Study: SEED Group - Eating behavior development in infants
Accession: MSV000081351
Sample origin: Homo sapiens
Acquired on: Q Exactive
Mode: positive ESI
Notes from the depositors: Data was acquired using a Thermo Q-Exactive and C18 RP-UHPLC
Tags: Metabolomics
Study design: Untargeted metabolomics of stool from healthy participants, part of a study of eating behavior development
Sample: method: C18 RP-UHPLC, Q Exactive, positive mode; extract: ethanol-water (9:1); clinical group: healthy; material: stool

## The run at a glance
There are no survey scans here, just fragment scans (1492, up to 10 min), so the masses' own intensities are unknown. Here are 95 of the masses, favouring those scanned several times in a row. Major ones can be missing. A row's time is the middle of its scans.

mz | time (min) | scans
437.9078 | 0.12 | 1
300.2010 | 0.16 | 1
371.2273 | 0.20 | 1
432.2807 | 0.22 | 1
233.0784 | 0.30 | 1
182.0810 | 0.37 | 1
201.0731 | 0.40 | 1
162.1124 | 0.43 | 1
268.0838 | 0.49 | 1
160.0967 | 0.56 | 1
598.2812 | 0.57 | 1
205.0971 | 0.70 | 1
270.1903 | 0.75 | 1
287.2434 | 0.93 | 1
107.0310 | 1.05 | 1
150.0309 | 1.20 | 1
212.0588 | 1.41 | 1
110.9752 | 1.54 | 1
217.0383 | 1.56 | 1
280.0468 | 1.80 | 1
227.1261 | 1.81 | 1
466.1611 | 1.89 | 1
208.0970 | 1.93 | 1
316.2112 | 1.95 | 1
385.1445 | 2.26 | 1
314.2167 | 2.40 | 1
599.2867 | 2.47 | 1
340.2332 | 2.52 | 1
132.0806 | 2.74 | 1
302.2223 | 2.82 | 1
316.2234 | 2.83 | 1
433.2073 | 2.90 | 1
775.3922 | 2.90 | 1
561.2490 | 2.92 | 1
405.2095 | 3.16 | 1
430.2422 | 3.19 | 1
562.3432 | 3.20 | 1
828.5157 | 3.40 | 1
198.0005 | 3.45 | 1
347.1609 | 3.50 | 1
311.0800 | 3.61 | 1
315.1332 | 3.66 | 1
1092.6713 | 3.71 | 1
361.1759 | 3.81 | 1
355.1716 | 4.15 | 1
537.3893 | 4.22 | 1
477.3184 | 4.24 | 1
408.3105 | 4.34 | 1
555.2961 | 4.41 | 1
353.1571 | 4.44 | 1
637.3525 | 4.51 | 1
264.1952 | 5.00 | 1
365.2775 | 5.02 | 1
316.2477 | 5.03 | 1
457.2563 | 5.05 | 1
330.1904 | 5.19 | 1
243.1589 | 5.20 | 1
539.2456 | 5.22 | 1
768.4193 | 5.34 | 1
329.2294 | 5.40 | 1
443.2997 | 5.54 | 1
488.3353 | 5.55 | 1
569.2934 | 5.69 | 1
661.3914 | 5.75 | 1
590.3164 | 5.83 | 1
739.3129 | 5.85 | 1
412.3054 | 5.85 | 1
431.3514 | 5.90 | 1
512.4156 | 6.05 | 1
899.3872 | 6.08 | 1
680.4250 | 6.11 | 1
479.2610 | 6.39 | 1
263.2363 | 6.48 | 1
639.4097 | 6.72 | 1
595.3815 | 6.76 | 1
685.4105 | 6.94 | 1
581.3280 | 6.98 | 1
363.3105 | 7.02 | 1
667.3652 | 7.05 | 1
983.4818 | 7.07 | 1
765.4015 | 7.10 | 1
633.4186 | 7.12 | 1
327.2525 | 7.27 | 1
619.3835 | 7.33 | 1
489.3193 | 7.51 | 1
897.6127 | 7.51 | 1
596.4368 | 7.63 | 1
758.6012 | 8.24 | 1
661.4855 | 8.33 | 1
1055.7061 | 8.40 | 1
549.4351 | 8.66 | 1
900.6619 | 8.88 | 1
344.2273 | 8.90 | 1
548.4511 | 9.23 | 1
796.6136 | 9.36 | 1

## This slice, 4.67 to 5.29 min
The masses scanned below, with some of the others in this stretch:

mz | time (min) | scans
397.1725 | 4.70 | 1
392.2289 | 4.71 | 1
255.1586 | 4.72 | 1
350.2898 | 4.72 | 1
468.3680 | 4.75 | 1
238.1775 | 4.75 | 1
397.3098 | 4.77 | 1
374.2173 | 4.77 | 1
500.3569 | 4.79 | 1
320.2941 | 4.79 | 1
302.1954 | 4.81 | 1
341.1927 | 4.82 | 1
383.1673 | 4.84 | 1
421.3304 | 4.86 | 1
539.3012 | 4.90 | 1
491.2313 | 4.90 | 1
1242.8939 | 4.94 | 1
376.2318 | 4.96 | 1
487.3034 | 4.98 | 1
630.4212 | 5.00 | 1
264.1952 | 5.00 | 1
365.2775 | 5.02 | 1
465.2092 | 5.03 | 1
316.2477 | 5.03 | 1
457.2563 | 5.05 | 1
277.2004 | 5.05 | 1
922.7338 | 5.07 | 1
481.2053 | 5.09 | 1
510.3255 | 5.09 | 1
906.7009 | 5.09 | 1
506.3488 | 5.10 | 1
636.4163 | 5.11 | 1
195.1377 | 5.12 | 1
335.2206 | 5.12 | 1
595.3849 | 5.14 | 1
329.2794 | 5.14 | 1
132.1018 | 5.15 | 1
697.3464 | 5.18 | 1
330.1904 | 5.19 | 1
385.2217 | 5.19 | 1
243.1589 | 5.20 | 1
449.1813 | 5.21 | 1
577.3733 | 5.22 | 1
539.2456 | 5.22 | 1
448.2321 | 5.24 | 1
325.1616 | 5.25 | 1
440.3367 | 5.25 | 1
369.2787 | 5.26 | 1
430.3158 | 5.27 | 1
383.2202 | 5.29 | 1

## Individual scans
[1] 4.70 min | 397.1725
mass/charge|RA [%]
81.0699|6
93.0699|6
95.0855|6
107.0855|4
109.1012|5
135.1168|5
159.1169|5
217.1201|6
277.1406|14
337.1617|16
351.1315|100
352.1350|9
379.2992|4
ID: Losses from the precursor: C2H6O to 351.1315. Fragments with one fitting formula: 159.1169 C12H15+, 135.1168 C10H15+, 95.0855 C7H11+, 93.0699 C7H9+, 81.0699 C6H9+. No confident formula. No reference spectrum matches.

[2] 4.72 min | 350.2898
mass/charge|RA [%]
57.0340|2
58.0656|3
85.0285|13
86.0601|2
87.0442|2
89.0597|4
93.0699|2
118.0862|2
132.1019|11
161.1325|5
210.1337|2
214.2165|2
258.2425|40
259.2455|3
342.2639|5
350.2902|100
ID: Ion C18H40NO5+, likely [M]+ of C18H40NO5; structure open.
Annotated peaks: 350.2902 C18H40NO5+ (precursor); 258.2425 C15H32NO2+; 214.2165 C13H28NO+; 210.1337 C8H20NO5+; 161.1325 C12H17+; 132.1019 C6H14NO2+; 118.0862 C5H12NO2+; 93.0699 C7H9+; 87.0442 C4H7O2+; 86.0601 C4H8NO+; 85.0285 C4H5O2+; 58.0656 C3H8N+; 57.0340 C3H5O+
Candidates for C18H40NO5 [M]+, with the chance of each: 0.18 CCCCCCCCCC[N+](CCO)(CC(O)CO)CC(O)CO (in silico); 0.82 something else

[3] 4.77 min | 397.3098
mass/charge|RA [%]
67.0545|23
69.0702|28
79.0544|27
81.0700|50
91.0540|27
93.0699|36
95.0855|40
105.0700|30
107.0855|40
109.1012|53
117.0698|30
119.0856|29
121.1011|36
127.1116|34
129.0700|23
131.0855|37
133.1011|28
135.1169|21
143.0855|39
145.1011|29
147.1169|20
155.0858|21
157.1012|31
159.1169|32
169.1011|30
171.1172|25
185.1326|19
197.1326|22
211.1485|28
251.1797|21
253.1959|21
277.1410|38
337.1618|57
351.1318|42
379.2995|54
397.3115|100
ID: Composition C27H41O2+; not identified further.
Annotated peaks: 397.3115 C27H41O2+ (precursor); 379.2995 C27H39O+; 253.1959 C19H25+; 251.1797 C19H23+; 211.1485 C16H19+; 197.1326 C15H17+; 185.1326 C14H17+; 171.1172 C13H15+; 169.1011 C13H13+; 159.1169 C12H15+; 157.1012 C12H13+; 155.0858 C12H11+; 147.1169 C11H15+; 145.1011 C11H13+; 143.0855 C11H11+; 135.1169 C10H15+; 131.0855 C10H11+; 129.0700 C10H9+; 127.1116 C8H15O+; 121.1011 C9H13+; 119.0856 C9H11+; 117.0698 C9H9+; 109.1012 C8H13+; 107.0855 C8H11+; 105.0700 C8H9+; 95.0855 C7H11+; 93.0699 C7H9+; 91.0540 C7H7+; 81.0700 C6H9+; 79.0544 C6H7+; 69.0702 C5H9+; 67.0545 C5H7+

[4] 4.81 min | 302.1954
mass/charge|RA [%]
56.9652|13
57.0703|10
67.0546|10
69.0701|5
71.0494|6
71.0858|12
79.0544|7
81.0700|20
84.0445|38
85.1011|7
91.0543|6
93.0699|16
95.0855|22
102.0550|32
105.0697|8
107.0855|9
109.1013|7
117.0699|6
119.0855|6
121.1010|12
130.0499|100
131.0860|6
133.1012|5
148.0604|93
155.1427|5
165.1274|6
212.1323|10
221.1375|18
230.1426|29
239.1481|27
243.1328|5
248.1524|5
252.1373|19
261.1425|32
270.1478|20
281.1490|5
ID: [M+H]+ of C15H27NO5; best candidate, uncertain: Glu-C10:0, CCCCCCCCCC(=O)NC(CCC(=O)O)C(=O)O.
Annotated peaks: 221.1375 C10H21O5+; 165.1274 C11H17O+; 155.1427 C10H19O+; 148.0604 C5H10NO4+; 131.0860 C10H11+; 130.0499 C5H8NO3+; 121.1010 C9H13+; 119.0855 C9H11+; 117.0699 C9H9+; 109.1013 C8H13+; 107.0855 C8H11+; 105.0697 C8H9+; 102.0550 C4H8NO2+; 95.0855 C7H11+; 93.0699 C7H9+; 91.0543 C7H7+; 85.1011 C6H13+; 84.0445 C4H6NO+; 81.0700 C6H9+; 79.0544 C6H7+; 71.0858 C5H11+; 71.0494 C4H7O+; 69.0701 C5H9+; 67.0546 C5H7+; 57.0703 C4H9+
Candidates for C15H27NO5 [M+H]+, with the chance of each: 0.69 Glu-C10:0, CCCCCCCCCC(=O)NC(CCC(=O)O)C(=O)O; 0.31 something else

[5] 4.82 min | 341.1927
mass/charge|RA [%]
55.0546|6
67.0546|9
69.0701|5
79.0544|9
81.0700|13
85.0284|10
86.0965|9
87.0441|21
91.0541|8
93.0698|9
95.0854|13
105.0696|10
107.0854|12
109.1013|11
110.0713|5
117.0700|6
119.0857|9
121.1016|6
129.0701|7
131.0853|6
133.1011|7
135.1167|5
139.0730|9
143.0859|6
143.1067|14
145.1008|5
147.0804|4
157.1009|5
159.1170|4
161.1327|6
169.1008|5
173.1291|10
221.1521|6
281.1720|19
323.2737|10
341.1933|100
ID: Losses from the precursor: C2H4O2 to 281.1720. Fragments with one fitting formula: 169.1008 C13H13+, 161.1327 C12H17+, 159.1170 C12H15+, 157.1009 C12H13+, 145.1008 C11H13+, 143.1067 C8H15O2+, 143.0859 C11H11+, 135.1167 C10H15+, 131.0853 C10H11+, 129.0701 C10H9+, 121.1016 C9H13+, 119.0857 C9H11+, 117.0700 C9H9+, 110.0713 C5H8N3+, 109.1013 C8H13+, 107.0854 C8H11+, 105.0696 C8H9+, 95.0854 C7H11+, 93.0698 C7H9+, 91.0541 C7H7+, 87.0441 C4H7O2+, 86.0965 C5H12N+, 85.0284 C4H5O2+, 81.0700 C6H9+, 79.0544 C6H7+, 69.0701 C5H9+, 67.0546 C5H7+, 55.0546 C4H7+. Often a marker: 110.0713 (histidine immonium), 91.0541 (benzyl or tropylium), 86.0965 (leucine or isoleucine immonium); isomers are possible. Tentative formulas, best first: C14H25N6O4+, score 0.28. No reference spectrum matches.

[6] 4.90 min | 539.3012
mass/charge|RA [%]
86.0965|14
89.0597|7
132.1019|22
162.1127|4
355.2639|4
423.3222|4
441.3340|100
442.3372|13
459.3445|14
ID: Losses from the precursor: SO3 to 459.3445. Fragments with one fitting formula: 132.1019 C6H14NO2+, 89.0597 C4H9O2+, 86.0965 C5H12N+. No confident formula. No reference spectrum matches.

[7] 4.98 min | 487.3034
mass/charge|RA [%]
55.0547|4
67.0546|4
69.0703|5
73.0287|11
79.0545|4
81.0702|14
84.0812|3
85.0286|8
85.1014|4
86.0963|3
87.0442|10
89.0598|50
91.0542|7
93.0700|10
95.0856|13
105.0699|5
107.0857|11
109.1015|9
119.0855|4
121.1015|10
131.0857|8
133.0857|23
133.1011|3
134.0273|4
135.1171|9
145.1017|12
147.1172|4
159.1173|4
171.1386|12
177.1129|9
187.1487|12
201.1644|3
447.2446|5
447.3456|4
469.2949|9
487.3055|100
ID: Ion C27H44NaO6+, likely [M+Na]+ of C27H44O6; structure open.
Annotated peaks: 487.3055 C27H44NaO6+ (precursor); 201.1644 C15H21+; 187.1487 C14H19+; 171.1386 C10H19O2+; 159.1173 C12H15+; 147.1172 C11H15+; 145.1017 C11H13+; 135.1171 C10H15+; 131.0857 C10H11+; 121.1015 C9H13+; 119.0855 C9H11+; 109.1015 C8H13+; 107.0857 C8H11+; 105.0699 C8H9+; 95.0856 C7H11+; 93.0700 C7H9+; 91.0542 C7H7+; 87.0442 C4H7O2+; 85.1014 C6H13+; 85.0286 C4H5O2+; 81.0702 C6H9+; 79.0545 C6H7+; 73.0287 C3H5O2+; 69.0703 C5H9+; 67.0546 C5H7+; 55.0547 C4H7+

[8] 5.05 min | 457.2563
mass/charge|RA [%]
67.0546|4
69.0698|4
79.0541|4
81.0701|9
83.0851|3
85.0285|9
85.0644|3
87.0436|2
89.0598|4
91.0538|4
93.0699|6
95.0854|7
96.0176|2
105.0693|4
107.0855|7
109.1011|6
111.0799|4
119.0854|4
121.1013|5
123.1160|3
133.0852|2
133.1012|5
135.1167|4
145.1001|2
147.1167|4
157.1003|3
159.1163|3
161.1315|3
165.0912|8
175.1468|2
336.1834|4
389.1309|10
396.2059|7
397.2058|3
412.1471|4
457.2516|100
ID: Fragments with one fitting formula: 159.1163 C12H15+, 147.1167 C11H15+, 135.1167 C10H15+, 121.1013 C9H13+, 119.0854 C9H11+, 109.1011 C8H13+, 107.0855 C8H11+, 105.0693 C8H9+, 95.0854 C7H11+, 93.0699 C7H9+, 91.0538 C7H7+, 89.0598 C4H9O2+, 87.0436 C4H7O2+, 85.0285 C4H5O2+, 83.0851 C6H11+, 81.0701 C6H9+, 79.0541 C6H7+, 69.0698 C5H9+, 67.0546 C5H7+. Often a marker: 91.0538 (benzyl or tropylium), 89.0598 (polyethylene glycol unit); isomers are possible. No confident formula. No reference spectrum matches.

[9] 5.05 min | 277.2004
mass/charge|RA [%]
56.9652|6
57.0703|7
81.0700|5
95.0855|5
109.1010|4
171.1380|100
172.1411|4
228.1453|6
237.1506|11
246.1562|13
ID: Tentatively 2-[2-(2-hydroxyethoxy)ethoxy]ethyl octanoate, CCCCCCCC(=O)OCCOCCOCCO or a related isomer (C14H28O5, [M+H]+).
Annotated peaks: 171.1380 C10H19O2+; 109.1010 C8H13+; 95.0855 C7H11+; 81.0700 C6H9+; 57.0703 C4H9+
Candidates for C14H28O5 [M+H]+, with the chance of each: 0.41 2-[2-(2-hydroxyethoxy)ethoxy]ethyl octanoate, CCCCCCCC(=O)OCCOCCOCCO; 0.59 something else

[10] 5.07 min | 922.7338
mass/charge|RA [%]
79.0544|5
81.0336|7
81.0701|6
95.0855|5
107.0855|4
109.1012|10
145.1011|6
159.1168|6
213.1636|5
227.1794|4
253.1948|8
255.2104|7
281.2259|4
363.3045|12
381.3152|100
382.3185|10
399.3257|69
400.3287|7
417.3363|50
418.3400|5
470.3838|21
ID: Likely 5beta-cholestane-3alpha,7alpha,12alpha,24,26-pentol, CC(CO)C(O)CCC(C)C1CCC2C3C(O)CC4CC(O)CCC4(C)C3CC(O)C12C or a close isomer (C27H48O5, [2M+NH4]+). Another ion of the same compound would help confirm this.
Annotated peaks: 470.3838 C27H52NO5+; 417.3363 C27H45O3+; 399.3257 C27H43O2+; 381.3152 C27H41O+; 363.3045 C27H39+; 281.2259 C21H29+; 255.2104 C19H27+; 253.1948 C19H25+; 227.1794 C17H23+; 213.1636 C16H21+; 159.1168 C12H15+; 145.1011 C11H13+; 109.1012 C8H13+; 107.0855 C8H11+; 95.0855 C7H11+; 81.0701 C6H9+; 81.0336 C5H5O+; 79.0544 C6H7+

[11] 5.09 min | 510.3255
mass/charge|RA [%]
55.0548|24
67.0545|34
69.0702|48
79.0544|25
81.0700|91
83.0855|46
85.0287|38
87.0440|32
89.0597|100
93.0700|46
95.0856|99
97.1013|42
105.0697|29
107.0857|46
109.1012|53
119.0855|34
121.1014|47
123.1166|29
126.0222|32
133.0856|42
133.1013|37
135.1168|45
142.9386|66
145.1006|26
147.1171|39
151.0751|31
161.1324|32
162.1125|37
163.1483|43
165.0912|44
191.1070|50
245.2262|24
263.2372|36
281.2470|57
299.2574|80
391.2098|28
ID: Fragments with one fitting formula: 163.1483 C12H19+, 162.1125 C7H16NO3+, 161.1324 C12H17+, 147.1171 C11H15+, 145.1006 C11H13+, 135.1168 C10H15+, 123.1166 C9H15+, 121.1014 C9H13+, 119.0855 C9H11+, 109.1012 C8H13+, 107.0857 C8H11+, 105.0697 C8H9+, 97.1013 C7H13+, 95.0856 C7H11+, 93.0700 C7H9+, 89.0597 C4H9O2+, 87.0440 C4H7O2+, 85.0287 C4H5O2+, 83.0855 C6H11+, 81.0700 C6H9+, 79.0544 C6H7+, 69.0702 C5H9+, 67.0545 C5H7+, 55.0548 C4H7+. Often a marker: 89.0597 (polyethylene glycol unit); isomers are possible. Tentative formulas, best first: C24H48NO10+, score 0.18. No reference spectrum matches.

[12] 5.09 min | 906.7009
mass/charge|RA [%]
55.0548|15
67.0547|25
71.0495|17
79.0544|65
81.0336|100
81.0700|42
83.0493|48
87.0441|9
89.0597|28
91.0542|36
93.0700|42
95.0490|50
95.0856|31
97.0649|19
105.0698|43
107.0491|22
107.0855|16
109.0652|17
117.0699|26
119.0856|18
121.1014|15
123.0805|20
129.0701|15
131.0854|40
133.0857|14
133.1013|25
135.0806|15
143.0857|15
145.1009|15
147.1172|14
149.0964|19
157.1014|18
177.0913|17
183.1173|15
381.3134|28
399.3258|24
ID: Fragments with one fitting formula: 157.1014 C12H13+, 149.0964 C10H13O+, 147.1172 C11H15+, 145.1009 C11H13+, 143.0857 C11H11+, 135.0806 C9H11O+, 131.0854 C10H11+, 129.0701 C10H9+, 123.0805 C8H11O+, 121.1014 C9H13+, 119.0856 C9H11+, 117.0699 C9H9+, 109.0652 C7H9O+, 107.0855 C8H11+, 107.0491 C7H7O+, 105.0698 C8H9+, 97.0649 C6H9O+, 95.0856 C7H11+, 95.0490 C6H7O+, 93.0700 C7H9+, 91.0542 C7H7+, 89.0597 C4H9O2+, 87.0441 C4H7O2+, 83.0493 C5H7O+, 81.0700 C6H9+, 81.0336 C5H5O+, 79.0544 C6H7+, 71.0495 C4H7O+, 67.0547 C5H7+, 55.0548 C4H7+. Often a marker: 91.0542 (benzyl or tropylium), 89.0597 (polyethylene glycol unit); isomers are possible. No confident formula. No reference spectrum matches.

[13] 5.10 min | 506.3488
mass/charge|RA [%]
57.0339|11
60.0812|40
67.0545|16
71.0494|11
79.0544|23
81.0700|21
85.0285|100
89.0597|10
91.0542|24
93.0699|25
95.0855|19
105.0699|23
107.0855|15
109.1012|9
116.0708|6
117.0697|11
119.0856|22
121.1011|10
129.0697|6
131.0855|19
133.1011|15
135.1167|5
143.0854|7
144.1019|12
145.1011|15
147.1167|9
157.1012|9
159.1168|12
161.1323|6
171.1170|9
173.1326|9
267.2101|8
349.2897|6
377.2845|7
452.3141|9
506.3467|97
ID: Tentatively the lipid CAR 22:5;O2 (C29H47NO6, [M+H]+).
Annotated peaks: 506.3467 C29H48NO6+ (precursor); 452.3141 C29H42NO3+; 377.2845 C27H37O+; 349.2897 C26H37+; 267.2101 C20H27+; 173.1326 C13H17+; 171.1170 C13H15+; 161.1323 C12H17+; 159.1168 C12H15+; 157.1012 C12H13+; 147.1167 C11H15+; 145.1011 C11H13+; 144.1019 C7H14NO2+; 143.0854 C11H11+; 135.1167 C10H15+; 131.0855 C10H11+; 129.0697 C10H9+; 121.1011 C9H13+; 119.0856 C9H11+; 117.0697 C9H9+; 116.0708 C5H10NO2+; 109.1012 C8H13+; 107.0855 C8H11+; 105.0699 C8H9+; 95.0855 C7H11+; 93.0699 C7H9+; 91.0542 C7H7+; 85.0285 C4H5O2+; 81.0700 C6H9+; 79.0544 C6H7+; 71.0494 C4H7O+; 67.0545 C5H7+; 60.0812 C3H10N+; 57.0339 C3H5O+

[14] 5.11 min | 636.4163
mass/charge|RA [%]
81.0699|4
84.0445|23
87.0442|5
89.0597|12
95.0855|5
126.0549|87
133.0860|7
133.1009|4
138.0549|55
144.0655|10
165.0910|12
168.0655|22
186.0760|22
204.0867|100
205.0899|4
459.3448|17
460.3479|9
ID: Tentative composition C28H62NO14+. The call may need more than this one scan.
Annotated peaks: 204.0867 C8H14NO5+; 186.0760 C8H12NO4+; 168.0655 C8H10NO3+; 165.0910 C10H13O2+; 95.0855 C7H11+; 89.0597 C4H9O2+; 87.0442 C4H7O2+; 81.0699 C6H9+

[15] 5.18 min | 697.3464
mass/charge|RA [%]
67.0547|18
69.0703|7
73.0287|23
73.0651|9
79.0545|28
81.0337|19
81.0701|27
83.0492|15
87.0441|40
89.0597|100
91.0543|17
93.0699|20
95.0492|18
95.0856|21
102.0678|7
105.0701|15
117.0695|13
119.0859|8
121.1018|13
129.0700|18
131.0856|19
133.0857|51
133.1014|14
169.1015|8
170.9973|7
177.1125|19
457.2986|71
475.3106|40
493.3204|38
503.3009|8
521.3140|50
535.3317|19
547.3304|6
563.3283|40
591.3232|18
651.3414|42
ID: Losses from the precursor: CH2O2 to 651.3414, C6H8O6 to 521.3140. Fragments with one fitting formula: 169.1015 C13H13+, 131.0856 C10H11+, 129.0700 C10H9+, 121.1018 C9H13+, 119.0859 C9H11+, 117.0695 C9H9+, 105.0701 C8H9+, 95.0856 C7H11+, 95.0492 C6H7O+, 93.0699 C7H9+, 91.0543 C7H7+, 89.0597 C4H9O2+, 87.0441 C4H7O2+, 83.0492 C5H7O+, 81.0701 C6H9+, 81.0337 C5H5O+, 79.0545 C6H7+, 73.0651 C4H9O+, 73.0287 C3H5O2+, 69.0703 C5H9+, 67.0547 C5H7+. Often a marker: 91.0543 (benzyl or tropylium), 89.0597 (polyethylene glycol unit); isomers are possible. No confident formula. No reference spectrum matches.

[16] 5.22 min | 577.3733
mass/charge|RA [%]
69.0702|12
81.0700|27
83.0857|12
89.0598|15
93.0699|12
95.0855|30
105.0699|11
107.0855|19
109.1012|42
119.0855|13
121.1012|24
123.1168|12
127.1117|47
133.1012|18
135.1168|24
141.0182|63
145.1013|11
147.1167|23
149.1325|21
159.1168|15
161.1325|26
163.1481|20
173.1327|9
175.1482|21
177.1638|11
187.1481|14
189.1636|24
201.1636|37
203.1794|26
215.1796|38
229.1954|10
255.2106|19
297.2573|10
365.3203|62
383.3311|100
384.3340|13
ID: Tentative composition C33H53O8+.
Annotated peaks: 383.3311 C27H43O+; 365.3203 C27H41+; 297.2573 C22H33+; 255.2106 C19H27+; 229.1954 C17H25+; 215.1796 C16H23+; 203.1794 C15H23+; 201.1636 C15H21+; 189.1636 C14H21+; 187.1481 C14H19+; 177.1638 C13H21+; 175.1482 C13H19+; 173.1327 C13H17+; 163.1481 C12H19+; 161.1325 C12H17+; 159.1168 C12H15+; 149.1325 C11H17+; 147.1167 C11H15+; 145.1013 C11H13+; 141.0182 C6H5O4+; 135.1168 C10H15+; 127.1117 C8H15O+; 123.1168 C9H15+; 121.1012 C9H13+; 119.0855 C9H11+; 109.1012 C8H13+; 107.0855 C8H11+; 105.0699 C8H9+; 95.0855 C7H11+; 93.0699 C7H9+; 83.0857 C6H11+; 81.0700 C6H9+; 69.0702 C5H9+

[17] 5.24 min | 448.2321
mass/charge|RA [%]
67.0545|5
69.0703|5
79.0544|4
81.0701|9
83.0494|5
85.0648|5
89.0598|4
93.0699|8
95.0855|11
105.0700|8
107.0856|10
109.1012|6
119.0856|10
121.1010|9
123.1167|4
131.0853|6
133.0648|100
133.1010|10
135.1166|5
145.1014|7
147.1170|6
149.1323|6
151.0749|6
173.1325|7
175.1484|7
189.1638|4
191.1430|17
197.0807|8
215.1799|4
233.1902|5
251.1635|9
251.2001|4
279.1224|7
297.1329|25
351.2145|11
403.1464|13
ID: Tentative composition C24H34NO7+.
Annotated peaks: 297.1329 C15H21O6+; 279.1224 C15H19O5+; 251.2001 C16H27O2+; 251.1635 C15H23O3+; 233.1902 C16H25O+; 215.1799 C16H23+; 197.0807 C10H13O4+; 191.1430 C13H19O+; 189.1638 C14H21+; 175.1484 C13H19+; 173.1325 C13H17+; 151.0749 C9H11O2+; 149.1323 C11H17+; 147.1170 C11H15+; 145.1014 C11H13+; 135.1166 C10H15+; 133.0648 C9H9O+; 131.0853 C10H11+; 123.1167 C9H15+; 121.1010 C9H13+; 119.0856 C9H11+; 109.1012 C8H13+; 107.0856 C8H11+; 105.0700 C8H9+; 95.0855 C7H11+; 93.0699 C7H9+; 85.0648 C5H9O+; 83.0494 C5H7O+; 81.0701 C6H9+; 79.0544 C6H7+; 69.0703 C5H9+; 67.0545 C5H7+

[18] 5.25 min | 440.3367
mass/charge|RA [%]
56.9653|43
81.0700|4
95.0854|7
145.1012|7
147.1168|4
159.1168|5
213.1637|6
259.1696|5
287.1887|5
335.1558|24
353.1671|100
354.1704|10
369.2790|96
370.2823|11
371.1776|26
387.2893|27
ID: Composition C25H46NO5+; not identified further. Much of the strong signal is not assigned to this ion.

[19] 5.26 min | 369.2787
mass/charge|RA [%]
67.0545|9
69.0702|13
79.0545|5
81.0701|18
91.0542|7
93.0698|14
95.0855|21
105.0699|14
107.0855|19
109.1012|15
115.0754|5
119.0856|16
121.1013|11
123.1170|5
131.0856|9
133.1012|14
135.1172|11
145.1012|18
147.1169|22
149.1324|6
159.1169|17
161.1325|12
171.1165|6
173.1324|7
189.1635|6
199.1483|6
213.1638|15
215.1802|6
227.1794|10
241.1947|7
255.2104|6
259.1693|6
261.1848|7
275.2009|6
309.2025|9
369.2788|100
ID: Tentative composition C25H37O2+. The call may need more than this one scan.
Annotated peaks: 369.2788 C25H37O2+ (precursor); 275.2009 C18H27O2+; 261.1848 C17H25O2+; 259.1693 C17H23O2+; 255.2104 C19H27+; 241.1947 C18H25+; 227.1794 C17H23+; 215.1802 C16H23+; 213.1638 C16H21+; 199.1483 C15H19+; 189.1635 C14H21+; 173.1324 C13H17+; 171.1165 C13H15+; 161.1325 C12H17+; 159.1169 C12H15+; 149.1324 C11H17+; 147.1169 C11H15+; 145.1012 C11H13+; 135.1172 C10H15+; 131.0856 C10H11+; 123.1170 C9H15+; 121.1013 C9H13+; 119.0856 C9H11+; 115.0754 C6H11O2+; 109.1012 C8H13+; 107.0855 C8H11+; 105.0699 C8H9+; 95.0855 C7H11+; 93.0698 C7H9+; 91.0542 C7H7+; 81.0701 C6H9+; 79.0545 C6H7+; 69.0702 C5H9+; 67.0545 C5H7+

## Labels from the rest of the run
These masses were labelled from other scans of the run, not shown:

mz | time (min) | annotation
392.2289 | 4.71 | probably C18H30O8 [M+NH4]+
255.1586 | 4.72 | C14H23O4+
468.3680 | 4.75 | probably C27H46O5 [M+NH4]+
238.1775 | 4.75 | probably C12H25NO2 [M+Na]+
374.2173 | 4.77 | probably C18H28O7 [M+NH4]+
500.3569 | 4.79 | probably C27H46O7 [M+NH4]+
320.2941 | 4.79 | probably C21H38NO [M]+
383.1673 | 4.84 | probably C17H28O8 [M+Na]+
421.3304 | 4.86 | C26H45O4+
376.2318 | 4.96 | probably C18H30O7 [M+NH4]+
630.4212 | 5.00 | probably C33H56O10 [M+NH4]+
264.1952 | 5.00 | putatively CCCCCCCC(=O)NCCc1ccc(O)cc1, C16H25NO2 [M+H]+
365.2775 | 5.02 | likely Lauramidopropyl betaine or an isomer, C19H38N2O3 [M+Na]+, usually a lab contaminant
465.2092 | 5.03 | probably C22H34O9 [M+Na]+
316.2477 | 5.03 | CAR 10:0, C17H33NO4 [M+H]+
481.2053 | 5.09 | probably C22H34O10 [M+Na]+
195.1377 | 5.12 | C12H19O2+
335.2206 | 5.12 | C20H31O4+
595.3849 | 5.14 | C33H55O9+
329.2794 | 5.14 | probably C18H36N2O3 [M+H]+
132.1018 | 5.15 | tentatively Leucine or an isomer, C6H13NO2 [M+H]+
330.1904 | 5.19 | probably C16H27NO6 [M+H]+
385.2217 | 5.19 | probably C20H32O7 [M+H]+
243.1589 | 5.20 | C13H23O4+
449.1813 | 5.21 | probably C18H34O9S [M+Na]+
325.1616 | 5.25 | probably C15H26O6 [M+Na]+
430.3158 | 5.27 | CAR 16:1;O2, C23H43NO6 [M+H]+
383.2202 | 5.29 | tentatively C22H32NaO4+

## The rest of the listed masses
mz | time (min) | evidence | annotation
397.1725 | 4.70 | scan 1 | unlabelled
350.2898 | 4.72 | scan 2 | probably C18H40NO5 [M]+
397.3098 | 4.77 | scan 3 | C27H41O2+
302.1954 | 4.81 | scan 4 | tentatively Glu-C10:0, C15H27NO5 [M+H]+
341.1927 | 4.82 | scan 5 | unlabelled
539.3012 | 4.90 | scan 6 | unlabelled
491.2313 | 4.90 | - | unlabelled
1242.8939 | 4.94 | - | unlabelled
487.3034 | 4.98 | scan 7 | probably C27H44O6 [M+Na]+
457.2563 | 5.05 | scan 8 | unlabelled
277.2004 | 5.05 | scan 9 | tentatively 2-[2-(2-hydroxyethoxy)ethoxy]ethyl octanoate or an isomer, C14H28O5 [M+H]+, usually a lab contaminant
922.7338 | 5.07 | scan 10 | likely 5beta-cholestane-3alpha,7alpha,12alpha,24,26-pentol or an isomer, C27H48O5 [2M+NH4]+
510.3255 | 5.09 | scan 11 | unlabelled
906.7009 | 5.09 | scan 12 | unlabelled
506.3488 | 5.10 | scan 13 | tentatively CAR 22:5;O2, C29H47NO6 [M+H]+
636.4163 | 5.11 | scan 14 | tentatively C28H62NO14+
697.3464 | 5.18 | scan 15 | unlabelled
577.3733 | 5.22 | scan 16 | tentatively C33H53O8+
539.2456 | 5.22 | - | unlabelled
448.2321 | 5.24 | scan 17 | tentatively C24H34NO7+
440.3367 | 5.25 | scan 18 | probably C25H46NO5+ (the spectrum may be mixed)
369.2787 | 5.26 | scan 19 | tentatively C25H37O2+